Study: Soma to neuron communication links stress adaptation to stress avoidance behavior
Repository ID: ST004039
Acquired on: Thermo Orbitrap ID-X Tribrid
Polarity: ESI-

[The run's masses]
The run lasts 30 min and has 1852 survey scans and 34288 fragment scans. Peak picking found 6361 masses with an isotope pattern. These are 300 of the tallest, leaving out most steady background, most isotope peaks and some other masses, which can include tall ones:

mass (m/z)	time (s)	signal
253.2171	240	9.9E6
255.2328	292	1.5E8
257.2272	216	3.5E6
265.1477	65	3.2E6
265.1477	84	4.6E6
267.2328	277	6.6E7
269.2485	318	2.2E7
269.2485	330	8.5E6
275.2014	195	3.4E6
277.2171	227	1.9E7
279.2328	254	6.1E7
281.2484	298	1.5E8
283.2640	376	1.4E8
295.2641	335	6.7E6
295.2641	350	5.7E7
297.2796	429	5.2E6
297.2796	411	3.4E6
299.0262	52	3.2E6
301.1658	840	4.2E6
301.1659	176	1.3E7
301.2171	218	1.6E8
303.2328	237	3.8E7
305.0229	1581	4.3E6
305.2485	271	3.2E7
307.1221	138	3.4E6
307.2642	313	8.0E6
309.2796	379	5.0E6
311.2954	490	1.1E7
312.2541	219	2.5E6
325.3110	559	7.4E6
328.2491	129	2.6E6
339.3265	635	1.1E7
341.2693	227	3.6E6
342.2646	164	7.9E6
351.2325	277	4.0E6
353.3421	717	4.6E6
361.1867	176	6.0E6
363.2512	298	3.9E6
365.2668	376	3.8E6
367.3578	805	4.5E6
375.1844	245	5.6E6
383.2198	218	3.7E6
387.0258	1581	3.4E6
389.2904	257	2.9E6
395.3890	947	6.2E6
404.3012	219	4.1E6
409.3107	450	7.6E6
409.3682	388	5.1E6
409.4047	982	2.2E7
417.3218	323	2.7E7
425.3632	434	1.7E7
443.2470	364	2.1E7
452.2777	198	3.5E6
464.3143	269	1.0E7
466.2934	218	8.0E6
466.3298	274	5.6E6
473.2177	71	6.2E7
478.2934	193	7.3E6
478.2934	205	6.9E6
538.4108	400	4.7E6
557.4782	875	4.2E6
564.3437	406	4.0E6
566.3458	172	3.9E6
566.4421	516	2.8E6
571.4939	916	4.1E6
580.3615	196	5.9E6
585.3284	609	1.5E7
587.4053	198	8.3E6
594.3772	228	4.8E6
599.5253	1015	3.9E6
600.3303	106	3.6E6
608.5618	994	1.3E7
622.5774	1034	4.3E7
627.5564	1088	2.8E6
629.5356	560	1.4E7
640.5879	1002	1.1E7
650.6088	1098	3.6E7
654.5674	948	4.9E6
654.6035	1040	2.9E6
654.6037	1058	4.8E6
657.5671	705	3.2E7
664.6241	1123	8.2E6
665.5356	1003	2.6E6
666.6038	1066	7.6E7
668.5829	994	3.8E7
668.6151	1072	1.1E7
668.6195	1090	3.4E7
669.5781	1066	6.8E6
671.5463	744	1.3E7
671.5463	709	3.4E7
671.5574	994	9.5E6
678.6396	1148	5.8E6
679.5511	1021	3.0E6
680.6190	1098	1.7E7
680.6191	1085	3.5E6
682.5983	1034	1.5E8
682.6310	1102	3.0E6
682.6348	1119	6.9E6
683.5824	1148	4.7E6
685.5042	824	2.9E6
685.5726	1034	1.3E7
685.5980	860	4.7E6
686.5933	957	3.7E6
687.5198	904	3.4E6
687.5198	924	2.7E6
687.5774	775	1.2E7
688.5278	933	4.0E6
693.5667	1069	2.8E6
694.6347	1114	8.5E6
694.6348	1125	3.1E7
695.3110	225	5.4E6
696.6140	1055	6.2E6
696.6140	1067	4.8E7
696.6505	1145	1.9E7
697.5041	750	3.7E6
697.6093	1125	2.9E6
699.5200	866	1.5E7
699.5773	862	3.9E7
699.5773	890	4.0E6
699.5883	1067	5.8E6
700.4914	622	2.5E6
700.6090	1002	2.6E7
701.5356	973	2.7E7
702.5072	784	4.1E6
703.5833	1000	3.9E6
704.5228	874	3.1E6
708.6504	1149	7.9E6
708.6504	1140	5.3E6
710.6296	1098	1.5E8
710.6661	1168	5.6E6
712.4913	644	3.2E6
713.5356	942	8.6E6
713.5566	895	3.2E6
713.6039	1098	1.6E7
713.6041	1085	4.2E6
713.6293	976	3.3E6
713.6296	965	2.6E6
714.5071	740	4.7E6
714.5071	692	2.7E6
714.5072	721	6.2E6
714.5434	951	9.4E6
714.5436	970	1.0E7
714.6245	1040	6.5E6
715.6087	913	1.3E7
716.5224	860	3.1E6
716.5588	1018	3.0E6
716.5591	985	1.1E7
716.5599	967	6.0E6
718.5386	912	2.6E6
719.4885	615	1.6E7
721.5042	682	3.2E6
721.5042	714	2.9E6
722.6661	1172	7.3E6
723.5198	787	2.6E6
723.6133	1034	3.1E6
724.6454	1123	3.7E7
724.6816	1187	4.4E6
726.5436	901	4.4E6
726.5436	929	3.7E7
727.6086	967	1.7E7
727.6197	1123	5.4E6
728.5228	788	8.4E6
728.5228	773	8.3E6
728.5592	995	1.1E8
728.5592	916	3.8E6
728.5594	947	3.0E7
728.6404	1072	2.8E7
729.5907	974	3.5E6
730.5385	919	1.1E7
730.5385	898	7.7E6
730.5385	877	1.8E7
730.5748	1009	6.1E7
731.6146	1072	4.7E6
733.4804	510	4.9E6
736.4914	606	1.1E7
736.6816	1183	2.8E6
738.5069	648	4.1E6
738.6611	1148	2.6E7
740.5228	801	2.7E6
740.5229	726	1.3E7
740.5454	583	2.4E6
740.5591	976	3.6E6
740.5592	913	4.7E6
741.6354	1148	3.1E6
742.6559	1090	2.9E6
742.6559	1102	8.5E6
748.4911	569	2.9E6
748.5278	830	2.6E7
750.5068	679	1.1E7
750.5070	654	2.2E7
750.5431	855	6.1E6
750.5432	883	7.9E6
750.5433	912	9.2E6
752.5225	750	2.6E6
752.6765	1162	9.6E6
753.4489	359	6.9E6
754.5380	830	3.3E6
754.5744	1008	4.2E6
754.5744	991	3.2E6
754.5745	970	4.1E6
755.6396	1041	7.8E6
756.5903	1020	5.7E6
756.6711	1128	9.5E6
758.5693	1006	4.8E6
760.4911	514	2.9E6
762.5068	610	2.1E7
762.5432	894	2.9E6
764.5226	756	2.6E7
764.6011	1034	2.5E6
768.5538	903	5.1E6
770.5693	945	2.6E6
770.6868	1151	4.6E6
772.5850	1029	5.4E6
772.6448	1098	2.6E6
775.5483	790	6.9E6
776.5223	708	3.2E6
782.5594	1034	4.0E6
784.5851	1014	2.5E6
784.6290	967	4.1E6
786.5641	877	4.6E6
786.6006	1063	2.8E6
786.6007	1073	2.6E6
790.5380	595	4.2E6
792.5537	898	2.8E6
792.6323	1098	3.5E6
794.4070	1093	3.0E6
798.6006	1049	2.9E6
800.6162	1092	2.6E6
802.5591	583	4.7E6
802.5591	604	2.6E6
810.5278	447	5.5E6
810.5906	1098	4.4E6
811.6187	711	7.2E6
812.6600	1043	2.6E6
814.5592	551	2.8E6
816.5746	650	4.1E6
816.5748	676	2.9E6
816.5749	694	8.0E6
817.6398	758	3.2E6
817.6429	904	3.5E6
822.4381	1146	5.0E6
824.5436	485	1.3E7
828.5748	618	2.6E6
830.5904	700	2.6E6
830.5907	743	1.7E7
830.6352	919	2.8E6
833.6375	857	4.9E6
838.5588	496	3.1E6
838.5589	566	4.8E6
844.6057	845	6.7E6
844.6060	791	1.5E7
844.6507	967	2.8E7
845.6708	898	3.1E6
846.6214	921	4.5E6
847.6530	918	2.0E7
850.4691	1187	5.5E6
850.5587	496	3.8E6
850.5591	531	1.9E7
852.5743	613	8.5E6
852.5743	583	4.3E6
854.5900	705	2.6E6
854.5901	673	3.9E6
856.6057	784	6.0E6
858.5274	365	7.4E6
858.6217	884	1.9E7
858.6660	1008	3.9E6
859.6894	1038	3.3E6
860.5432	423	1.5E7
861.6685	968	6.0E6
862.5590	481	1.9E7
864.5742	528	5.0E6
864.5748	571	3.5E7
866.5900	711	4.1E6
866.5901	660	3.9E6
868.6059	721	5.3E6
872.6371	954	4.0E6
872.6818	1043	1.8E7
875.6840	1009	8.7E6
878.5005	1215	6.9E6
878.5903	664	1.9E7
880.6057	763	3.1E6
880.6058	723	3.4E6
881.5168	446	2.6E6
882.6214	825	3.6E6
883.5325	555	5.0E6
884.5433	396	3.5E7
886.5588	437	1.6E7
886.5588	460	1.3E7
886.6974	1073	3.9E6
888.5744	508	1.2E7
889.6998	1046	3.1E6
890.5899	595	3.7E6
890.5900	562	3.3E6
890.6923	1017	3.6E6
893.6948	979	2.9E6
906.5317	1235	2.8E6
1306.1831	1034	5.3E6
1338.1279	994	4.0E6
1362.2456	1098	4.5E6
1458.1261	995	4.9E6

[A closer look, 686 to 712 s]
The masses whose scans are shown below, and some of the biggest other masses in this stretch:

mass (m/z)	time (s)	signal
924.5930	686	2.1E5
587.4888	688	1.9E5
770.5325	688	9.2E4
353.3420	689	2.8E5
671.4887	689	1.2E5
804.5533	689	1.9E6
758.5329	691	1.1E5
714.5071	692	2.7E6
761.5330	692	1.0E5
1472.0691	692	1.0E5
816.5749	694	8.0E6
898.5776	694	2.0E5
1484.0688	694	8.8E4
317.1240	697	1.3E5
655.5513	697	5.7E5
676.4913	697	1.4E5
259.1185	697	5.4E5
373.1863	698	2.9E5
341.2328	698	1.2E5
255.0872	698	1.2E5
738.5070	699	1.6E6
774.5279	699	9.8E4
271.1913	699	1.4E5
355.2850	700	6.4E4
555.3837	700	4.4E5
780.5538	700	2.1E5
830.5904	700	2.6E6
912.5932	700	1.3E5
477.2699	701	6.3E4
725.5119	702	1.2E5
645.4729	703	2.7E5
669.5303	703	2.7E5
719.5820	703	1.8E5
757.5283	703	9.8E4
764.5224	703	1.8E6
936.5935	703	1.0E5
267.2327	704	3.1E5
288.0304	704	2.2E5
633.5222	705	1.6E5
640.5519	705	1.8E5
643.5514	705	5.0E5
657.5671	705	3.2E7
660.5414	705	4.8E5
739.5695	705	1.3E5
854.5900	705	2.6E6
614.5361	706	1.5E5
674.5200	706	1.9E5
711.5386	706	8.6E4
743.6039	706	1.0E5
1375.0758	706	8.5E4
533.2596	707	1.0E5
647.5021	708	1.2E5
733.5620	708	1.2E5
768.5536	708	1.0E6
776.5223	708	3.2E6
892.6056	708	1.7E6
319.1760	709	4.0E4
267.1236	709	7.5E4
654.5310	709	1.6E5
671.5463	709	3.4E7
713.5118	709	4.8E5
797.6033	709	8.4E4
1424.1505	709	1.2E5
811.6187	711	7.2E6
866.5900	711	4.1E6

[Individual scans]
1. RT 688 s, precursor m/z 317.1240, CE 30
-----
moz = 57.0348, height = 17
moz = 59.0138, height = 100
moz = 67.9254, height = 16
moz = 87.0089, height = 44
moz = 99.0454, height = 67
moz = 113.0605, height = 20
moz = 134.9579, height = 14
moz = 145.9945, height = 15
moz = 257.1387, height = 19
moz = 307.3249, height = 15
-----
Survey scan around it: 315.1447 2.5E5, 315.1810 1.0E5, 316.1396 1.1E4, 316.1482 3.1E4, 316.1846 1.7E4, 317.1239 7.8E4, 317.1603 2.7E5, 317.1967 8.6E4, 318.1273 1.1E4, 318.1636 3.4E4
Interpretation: Tentative composition C14H21O8-. The spectrum may be mixed.
Fragment ions: 57.0348 C3H5O-; 59.0138 C2H3O2-; 87.0089 C3H3O3-; 99.0454 C5H7O2-; 113.0605 C6H9O2-

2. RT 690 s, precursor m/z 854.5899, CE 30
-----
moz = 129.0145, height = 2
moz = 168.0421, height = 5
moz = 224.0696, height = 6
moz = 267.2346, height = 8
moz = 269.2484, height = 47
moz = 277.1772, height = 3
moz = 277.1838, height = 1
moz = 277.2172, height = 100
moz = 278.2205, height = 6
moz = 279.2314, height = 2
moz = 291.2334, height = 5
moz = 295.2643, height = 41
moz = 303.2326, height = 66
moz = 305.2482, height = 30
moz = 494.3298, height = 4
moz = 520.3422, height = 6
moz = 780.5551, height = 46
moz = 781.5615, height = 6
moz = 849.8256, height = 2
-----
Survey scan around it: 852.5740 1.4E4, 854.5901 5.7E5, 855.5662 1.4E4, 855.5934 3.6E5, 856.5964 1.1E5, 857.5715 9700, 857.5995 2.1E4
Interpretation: [M+CH3COO]- of PC 37:4, C45H82NO8P (rule-based lipid annotation). Only the total of carbons and double bonds is known.
Fragment ions: 168.0421 C4H11NO4P-; 224.0696 C7H15NO5P-; 269.2484 C17H33O2-; 277.2172 C18H29O2-; 291.2334 C19H31O2-; 295.2643 C19H35O2-; 303.2326 C20H31O2-; 305.2482 C20H33O2-; 520.3422 C26H51NO7P-; 780.5551 C44H79NO8P- (C3H6O2 lost)

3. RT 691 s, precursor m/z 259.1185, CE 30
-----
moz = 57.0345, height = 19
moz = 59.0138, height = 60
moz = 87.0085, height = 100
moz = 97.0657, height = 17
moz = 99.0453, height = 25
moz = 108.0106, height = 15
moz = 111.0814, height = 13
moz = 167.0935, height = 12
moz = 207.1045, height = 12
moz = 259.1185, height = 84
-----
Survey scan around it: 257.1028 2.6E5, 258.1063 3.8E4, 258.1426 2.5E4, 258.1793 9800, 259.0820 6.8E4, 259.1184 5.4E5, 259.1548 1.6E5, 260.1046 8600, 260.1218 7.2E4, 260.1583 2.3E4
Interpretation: Composition C12H19O6-; not identified further.
Fragment ions: 57.0345 C3H5O-; 59.0138 C2H3O2-; 87.0085 C3H3O3-; 97.0657 C6H9O-; 99.0453 C5H7O2-; 111.0814 C7H11O-; 259.1185 precursor

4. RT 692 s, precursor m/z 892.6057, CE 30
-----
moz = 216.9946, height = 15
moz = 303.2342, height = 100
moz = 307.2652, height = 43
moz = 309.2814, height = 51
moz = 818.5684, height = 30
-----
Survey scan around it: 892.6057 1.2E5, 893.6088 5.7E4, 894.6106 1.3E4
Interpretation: phosphatidylcholine; PC 20:2_20:4; C48H84NO8P; [M+CH3COO]-. Double-bond positions are not determined.
Fragment ions: 818.5684 C47H81NO8P- (C3H6O2 lost)

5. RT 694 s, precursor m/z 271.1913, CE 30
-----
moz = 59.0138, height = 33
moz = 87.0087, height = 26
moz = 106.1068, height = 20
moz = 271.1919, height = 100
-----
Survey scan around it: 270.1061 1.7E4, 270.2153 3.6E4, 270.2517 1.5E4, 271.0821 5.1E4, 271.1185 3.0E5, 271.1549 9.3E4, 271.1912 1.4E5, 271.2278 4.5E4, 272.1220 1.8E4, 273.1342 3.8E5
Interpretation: Composition C15H27O4-; not identified further.
Fragment ions: 59.0138 C2H3O2-; 87.0087 C3H3O3-; 271.1919 precursor

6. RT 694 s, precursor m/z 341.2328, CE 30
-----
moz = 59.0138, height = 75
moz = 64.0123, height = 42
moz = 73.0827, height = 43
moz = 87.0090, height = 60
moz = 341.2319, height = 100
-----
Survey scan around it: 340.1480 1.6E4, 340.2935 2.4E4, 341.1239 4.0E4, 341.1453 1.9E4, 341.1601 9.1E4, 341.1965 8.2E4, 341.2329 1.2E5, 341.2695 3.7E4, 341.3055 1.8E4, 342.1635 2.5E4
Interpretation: Composition C19H33O5-; not identified further.
Fragment ions: 59.0138 C2H3O2-; 87.0090 C3H3O3-; 341.2319 precursor

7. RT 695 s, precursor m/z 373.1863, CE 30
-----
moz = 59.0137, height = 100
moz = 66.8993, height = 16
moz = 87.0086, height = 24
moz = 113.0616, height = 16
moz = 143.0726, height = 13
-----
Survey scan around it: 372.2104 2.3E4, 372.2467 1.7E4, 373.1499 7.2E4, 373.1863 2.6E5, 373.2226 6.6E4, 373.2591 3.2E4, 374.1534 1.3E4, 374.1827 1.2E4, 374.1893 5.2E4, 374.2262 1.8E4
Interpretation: Composition C18H29O8-; not identified further.
Fragment ions: 59.0137 C2H3O2-; 87.0086 C3H3O3-; 113.0616 C6H9O2-

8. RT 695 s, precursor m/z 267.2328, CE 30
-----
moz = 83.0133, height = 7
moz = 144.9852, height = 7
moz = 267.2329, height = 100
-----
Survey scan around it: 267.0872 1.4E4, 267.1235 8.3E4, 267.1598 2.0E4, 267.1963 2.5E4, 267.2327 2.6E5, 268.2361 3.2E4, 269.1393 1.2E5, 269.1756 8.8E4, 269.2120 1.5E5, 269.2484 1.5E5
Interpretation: Composition C17H31O2-; not identified further. Possibly formed in the source.
Fragment ions: 83.0133 C4H3O2-; 267.2329 precursor

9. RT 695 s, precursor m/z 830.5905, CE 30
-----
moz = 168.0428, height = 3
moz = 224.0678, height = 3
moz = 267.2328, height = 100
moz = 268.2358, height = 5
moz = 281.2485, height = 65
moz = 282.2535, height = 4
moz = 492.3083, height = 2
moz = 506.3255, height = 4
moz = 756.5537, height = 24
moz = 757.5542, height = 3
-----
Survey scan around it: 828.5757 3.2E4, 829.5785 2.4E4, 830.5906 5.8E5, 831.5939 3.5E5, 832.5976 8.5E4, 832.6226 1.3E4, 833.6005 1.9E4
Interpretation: Level 3: PC 17:1_18:1 | C43H82NO8P | [M+CH3COO]-.
Fragment ions: 267.2328 C17H31O2-; 281.2485 C18H33O2-; 506.3255 C25H49NO7P-; 756.5537 C42H79NO8P- (C3H6O2 lost)

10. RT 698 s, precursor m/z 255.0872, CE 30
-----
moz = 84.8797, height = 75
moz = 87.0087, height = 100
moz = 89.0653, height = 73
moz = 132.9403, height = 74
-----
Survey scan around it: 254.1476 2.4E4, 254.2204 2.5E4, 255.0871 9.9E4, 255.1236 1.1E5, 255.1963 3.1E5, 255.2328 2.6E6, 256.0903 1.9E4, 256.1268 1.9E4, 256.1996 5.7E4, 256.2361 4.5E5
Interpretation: Tentative composition C12H15O6-. The spectrum may be mixed.

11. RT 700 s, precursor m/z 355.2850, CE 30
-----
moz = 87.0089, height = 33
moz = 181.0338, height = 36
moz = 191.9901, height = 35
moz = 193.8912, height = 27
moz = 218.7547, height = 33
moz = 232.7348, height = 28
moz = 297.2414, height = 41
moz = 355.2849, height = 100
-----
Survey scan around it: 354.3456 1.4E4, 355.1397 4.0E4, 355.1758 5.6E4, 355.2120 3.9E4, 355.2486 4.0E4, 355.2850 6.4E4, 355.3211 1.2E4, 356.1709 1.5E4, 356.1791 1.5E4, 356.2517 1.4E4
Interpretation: Tentative composition C21H39O4-. The spectrum may be mixed.

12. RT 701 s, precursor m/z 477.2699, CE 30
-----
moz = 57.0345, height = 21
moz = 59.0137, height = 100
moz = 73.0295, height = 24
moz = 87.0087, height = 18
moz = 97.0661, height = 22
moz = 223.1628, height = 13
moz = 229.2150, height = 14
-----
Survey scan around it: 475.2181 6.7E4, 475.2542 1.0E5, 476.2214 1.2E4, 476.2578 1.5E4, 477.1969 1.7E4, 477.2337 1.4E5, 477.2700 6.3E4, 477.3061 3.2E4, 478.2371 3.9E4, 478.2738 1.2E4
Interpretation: Composition C23H41O10-; not identified further. This ion alone may not settle the call.
Fragment ions: 57.0345 C3H5O-; 59.0137 C2H3O2-; 73.0295 C3H5O2-; 87.0087 C3H3O3-; 97.0661 C6H9O-

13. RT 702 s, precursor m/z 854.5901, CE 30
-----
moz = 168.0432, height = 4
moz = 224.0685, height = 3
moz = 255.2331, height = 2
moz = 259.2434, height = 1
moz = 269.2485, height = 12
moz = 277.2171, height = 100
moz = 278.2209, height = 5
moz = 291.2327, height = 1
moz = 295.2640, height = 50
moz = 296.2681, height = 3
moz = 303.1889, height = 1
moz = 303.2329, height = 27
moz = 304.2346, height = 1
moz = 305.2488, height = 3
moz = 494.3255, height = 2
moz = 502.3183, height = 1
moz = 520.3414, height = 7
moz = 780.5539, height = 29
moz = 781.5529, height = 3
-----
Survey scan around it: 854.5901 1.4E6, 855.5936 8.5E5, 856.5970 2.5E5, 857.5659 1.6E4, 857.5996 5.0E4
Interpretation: PC 18:3_19:1, C45H82NO8P, [M+CH3COO]-; phosphatidylcholine by its class-specific fragments.
Fragment ions: 168.0432 C4H11NO4P-; 269.2485 C17H33O2-; 277.2171 C18H29O2-; 295.2640 C19H35O2-; 303.2329 C20H31O2-; 520.3414 C26H51NO7P-; 780.5539 C44H79NO8P- (C3H6O2 lost)

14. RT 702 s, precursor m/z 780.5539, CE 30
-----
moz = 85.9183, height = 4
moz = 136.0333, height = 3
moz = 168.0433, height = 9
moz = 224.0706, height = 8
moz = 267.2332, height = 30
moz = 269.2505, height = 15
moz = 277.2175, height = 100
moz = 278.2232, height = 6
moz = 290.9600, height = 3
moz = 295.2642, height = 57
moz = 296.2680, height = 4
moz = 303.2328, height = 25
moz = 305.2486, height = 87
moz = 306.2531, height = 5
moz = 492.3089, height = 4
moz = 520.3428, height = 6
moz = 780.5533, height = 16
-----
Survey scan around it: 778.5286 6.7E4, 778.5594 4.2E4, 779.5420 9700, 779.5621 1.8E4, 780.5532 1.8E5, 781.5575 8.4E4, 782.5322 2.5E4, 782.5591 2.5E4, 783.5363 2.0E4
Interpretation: Likely formula C44H80NO8P ([M-H]-, ion C44H79NO8P-). Likely class: Glycerophospholipids.
Fragment ions: 168.0433 C4H11NO4P-; 267.2332 C17H31O2-; 277.2175 C18H29O2-; 295.2642 C19H35O2-; 303.2328 C20H31O2-; 305.2486 C20H33O2-; 780.5533 precursor

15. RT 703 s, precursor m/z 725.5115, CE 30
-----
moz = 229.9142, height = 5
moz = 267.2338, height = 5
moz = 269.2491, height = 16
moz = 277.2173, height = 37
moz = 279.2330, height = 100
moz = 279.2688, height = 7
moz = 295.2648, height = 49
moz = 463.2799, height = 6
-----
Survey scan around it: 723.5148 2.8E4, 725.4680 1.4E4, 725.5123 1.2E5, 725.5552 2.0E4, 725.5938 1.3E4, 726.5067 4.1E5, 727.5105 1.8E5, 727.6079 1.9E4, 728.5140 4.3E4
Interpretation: Likely formula C41H75O8P ([M-H]-, ion C41H74O8P-). Likely class: Glycerophospholipids.
Fragment ions: 267.2338 C17H31O2-; 269.2491 C17H33O2-; 277.2173 C18H29O2-; 279.2330 C18H31O2-; 279.2688 C19H35O-; 295.2648 C19H35O2-
Possible structures for C41H75O8P [M-H]- (probability): 0.45 CCCCCC=CCC=CCCCCCCCC(=O)OC(COC(=O)CCCCCCCC=CCCCCCCCCC)COP(=O)(O)OC; 0.08 CCC=CCC=CCC=CCCCCCCCCCC(=O)OC(COC(=O)CCCCCCCCCCCCCCCC)COP(=O)(O)OC; 0.06 CCC=CCC=CCC=CCCCCCCCC(=O)OC(COC(=O)CCCCCCCCCCCCCCCCC)COP(=O)(O)OCC; 0.41 other

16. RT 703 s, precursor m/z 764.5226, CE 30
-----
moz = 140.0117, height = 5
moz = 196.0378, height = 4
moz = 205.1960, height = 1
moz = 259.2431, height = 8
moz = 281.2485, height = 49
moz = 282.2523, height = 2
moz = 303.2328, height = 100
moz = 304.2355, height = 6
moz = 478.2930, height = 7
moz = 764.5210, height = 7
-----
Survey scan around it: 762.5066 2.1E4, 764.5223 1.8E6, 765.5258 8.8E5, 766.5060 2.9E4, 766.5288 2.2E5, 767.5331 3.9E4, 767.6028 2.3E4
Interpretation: PE 18:1_20:4, C43H76NO8P, [M-H]-; phosphatidylethanolamine by its class-specific fragments. Double-bond positions are not determined.
Fragment ions: 140.0117 C2H7NO4P-; 259.2431 C19H31-; 281.2485 C18H33O2-; 303.2328 C20H31O2-; 478.2930 C23H45NO7P-; 764.5210 precursor

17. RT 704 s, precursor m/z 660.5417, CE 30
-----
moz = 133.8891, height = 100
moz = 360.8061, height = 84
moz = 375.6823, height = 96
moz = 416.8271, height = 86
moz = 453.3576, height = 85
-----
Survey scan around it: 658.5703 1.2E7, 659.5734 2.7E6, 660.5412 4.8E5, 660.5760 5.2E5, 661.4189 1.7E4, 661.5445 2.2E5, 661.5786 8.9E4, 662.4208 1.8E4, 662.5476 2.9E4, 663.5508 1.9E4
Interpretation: Likely inorganic or metal-containing ion. The spectrum may be mixed.

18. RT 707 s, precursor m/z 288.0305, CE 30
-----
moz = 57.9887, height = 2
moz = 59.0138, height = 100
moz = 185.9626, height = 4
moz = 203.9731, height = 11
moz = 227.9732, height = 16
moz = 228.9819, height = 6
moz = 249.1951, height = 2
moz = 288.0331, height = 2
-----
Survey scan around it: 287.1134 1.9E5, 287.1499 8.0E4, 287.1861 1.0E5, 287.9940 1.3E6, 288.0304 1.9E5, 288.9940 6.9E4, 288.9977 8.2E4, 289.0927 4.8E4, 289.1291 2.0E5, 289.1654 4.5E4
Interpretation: Formula candidates: C11H12Cl2N3O2-, score 0.51. The first would be C11H13Cl2N3O2 as [M-H]-. Assuming C11H12Cl2N3O2-: fragments: 228.9819 C10H7Cl2O2-, 227.9732 C8H4Cl2N3O-, 203.9731 C6H4Cl2N3O-, 185.9626 C6H2Cl2N3-, 59.0138 C2H3O2-. The spectrum may be mixed.

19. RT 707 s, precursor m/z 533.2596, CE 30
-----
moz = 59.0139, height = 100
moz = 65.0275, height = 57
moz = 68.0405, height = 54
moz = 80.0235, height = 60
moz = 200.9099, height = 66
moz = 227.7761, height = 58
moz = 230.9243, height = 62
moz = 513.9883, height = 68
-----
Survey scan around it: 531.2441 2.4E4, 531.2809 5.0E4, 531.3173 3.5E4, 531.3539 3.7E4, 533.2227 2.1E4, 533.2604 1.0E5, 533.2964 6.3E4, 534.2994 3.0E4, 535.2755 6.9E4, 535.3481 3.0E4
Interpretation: Tentative composition C25H41O12-. This ion alone may not settle the call. Much of the strong signal is not assigned to this ion.

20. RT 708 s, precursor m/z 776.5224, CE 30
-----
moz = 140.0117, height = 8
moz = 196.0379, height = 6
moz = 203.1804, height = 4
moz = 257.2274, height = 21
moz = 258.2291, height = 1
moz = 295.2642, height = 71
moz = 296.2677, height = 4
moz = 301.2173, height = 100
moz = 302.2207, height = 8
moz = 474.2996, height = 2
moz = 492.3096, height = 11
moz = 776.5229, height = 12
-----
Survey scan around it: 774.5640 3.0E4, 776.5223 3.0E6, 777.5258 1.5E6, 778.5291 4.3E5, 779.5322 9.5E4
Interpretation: The fragments point to phosphatidylethanolamine: PE 19:1_20:5, C44H76NO8P, [M-H]-. Double-bond positions are not determined.
Fragment ions: 140.0117 C2H7NO4P-; 196.0379 C5H11NO5P-; 257.2274 C19H29-; 295.2642 C19H35O2-; 301.2173 C20H29O2-; 492.3096 C24H47NO7P-; 776.5229 precursor

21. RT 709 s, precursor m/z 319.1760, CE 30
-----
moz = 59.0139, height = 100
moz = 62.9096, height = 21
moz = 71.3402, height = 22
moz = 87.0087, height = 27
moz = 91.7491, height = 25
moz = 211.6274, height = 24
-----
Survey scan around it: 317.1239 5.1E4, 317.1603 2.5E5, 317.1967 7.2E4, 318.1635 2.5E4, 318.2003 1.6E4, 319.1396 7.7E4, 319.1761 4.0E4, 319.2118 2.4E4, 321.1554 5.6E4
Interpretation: Tentative composition C15H27O7-. The spectrum may be mixed.
Fragment ions: 59.0139 C2H3O2-; 87.0087 C3H3O3-

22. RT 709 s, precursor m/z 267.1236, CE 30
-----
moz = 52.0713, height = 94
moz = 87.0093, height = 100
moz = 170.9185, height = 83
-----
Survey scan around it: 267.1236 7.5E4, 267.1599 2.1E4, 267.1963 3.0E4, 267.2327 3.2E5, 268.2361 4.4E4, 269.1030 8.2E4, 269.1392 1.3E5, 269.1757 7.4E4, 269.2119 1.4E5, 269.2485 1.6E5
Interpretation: Tentative composition C14H19O5-. The spectrum may be mixed.

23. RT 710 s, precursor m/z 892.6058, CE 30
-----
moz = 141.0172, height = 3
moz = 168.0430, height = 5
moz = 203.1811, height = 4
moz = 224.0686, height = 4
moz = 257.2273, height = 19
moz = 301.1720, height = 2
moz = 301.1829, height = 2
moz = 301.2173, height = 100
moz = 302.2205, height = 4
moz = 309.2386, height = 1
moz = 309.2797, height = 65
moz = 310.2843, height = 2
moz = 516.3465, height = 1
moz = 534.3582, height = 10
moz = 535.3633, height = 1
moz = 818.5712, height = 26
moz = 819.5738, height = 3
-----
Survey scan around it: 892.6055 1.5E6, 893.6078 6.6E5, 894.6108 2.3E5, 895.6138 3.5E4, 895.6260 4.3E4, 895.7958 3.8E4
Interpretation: [M+CH3COO]- of PC 20:1_20:5, C48H84NO8P (rule-based lipid annotation).
Fragment ions: 168.0430 C4H11NO4P-; 257.2273 C19H29-; 301.2173 C20H29O2-; 309.2797 C20H37O2-; 818.5712 C47H81NO8P- (C3H6O2 lost)

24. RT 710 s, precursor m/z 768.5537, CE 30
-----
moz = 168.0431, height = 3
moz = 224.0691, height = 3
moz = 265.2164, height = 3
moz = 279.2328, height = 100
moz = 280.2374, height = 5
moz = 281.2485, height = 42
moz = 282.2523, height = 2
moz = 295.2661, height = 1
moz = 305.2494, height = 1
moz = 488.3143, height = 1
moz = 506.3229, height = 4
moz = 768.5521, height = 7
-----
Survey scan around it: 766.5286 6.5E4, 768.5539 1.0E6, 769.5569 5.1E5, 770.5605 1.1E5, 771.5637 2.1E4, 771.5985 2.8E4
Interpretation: Likely formula C43H80NO8P ([M-H]-, ion C43H79NO8P-). Likely class: Glycerophospholipids.
Fragment ions: 279.2328 C18H31O2-; 281.2485 C18H33O2-; 768.5521 precursor
Possible structures for C43H80NO8P [M-H]- (probability): 0.14 PE-NMe2(18:2(9Z,12Z)/18:1(9Z)), CCCCCC=CCC=CCCCCCCCC(=O)OCC(COP(=O)(O)OCCN(C)C)OC(=O)CCCCCCCC=CCCCCCCCC; 0.03 PE-NMe2(18:1(9Z)/18:2(9Z,12Z)), CCCCCC=CCC=CCCCCCCCC(=O)OC(COC(=O)CCCCCCCC=CCCCCCCCC)COP(=O)(O)OCCN(C)C; 0.83 other

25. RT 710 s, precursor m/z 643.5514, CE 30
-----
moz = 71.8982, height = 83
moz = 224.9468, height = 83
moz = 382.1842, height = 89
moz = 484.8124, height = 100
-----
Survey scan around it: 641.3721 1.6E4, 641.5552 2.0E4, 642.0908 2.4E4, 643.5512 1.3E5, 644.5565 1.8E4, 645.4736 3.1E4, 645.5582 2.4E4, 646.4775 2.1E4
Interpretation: Likely inorganic or metal-containing ion.

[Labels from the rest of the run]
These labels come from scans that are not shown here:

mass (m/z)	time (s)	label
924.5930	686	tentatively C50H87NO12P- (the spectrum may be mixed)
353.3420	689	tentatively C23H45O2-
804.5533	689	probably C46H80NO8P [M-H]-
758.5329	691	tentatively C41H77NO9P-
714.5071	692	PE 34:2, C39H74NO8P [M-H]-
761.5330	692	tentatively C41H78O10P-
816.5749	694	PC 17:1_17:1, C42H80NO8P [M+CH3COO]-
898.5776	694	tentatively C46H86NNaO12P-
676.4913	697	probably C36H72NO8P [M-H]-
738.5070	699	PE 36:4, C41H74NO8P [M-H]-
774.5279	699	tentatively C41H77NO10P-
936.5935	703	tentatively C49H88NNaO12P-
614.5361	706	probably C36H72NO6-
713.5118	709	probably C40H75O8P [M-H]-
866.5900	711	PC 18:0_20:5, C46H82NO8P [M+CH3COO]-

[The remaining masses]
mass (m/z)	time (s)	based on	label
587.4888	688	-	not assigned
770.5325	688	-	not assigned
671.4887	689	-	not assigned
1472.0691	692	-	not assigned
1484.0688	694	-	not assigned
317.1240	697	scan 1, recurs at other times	tentatively C14H21O8- (the spectrum may be mixed) (perhaps background, or a peak's tail)
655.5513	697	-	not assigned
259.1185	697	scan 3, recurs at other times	C12H19O6- (perhaps background, or a peak's tail)
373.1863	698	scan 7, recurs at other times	C18H29O8- (perhaps background, or a peak's tail)
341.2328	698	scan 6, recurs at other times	C19H33O5- (perhaps background, or a peak's tail)
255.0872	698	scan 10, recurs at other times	tentatively C12H15O6- (the spectrum may be mixed) (perhaps background, or a peak's tail)
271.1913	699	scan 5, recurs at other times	C15H27O4- (perhaps background, or a peak's tail)
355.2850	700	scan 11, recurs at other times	tentatively C21H39O4- (the spectrum may be mixed) (perhaps background, or a peak's tail)
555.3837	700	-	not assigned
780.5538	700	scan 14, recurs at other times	probably C44H80NO8P [M-H]- (perhaps background, or a peak's tail)
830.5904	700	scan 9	PC 17:1_18:1, C43H82NO8P [M+CH3COO]-
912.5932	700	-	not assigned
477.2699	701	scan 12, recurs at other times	probably C23H41O10- (perhaps background, or a peak's tail)
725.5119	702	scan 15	probably C41H75O8P [M-H]-
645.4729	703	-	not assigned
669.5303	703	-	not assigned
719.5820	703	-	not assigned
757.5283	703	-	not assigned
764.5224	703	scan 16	PE 18:1_20:4, C43H76NO8P [M-H]-
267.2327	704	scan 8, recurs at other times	probably C17H31O2- (perhaps background, or a peak's tail)
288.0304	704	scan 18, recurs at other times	not assigned (perhaps background, or a peak's tail)
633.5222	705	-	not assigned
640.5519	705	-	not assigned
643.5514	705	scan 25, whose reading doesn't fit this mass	not assigned
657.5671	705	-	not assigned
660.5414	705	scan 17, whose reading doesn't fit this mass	not assigned
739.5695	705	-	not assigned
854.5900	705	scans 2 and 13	PC 37:4, C45H82NO8P [M+CH3COO]-
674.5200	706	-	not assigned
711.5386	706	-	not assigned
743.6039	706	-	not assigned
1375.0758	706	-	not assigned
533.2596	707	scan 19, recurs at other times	tentatively C25H41O12- (the spectrum may be mixed) (perhaps background, or a peak's tail)
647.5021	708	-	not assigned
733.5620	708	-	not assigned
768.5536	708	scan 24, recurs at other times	probably C43H80NO8P [M-H]- (perhaps background, or a peak's tail)
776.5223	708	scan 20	PE 19:1_20:5, C44H76NO8P [M-H]-
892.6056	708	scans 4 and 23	PC 20:2_20:4, C48H84NO8P [M+CH3COO]-
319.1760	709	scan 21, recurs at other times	tentatively C15H27O7- (the spectrum may be mixed) (perhaps background, or a peak's tail)
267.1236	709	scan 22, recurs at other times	tentatively C14H19O5- (the spectrum may be mixed) (perhaps background, or a peak's tail)
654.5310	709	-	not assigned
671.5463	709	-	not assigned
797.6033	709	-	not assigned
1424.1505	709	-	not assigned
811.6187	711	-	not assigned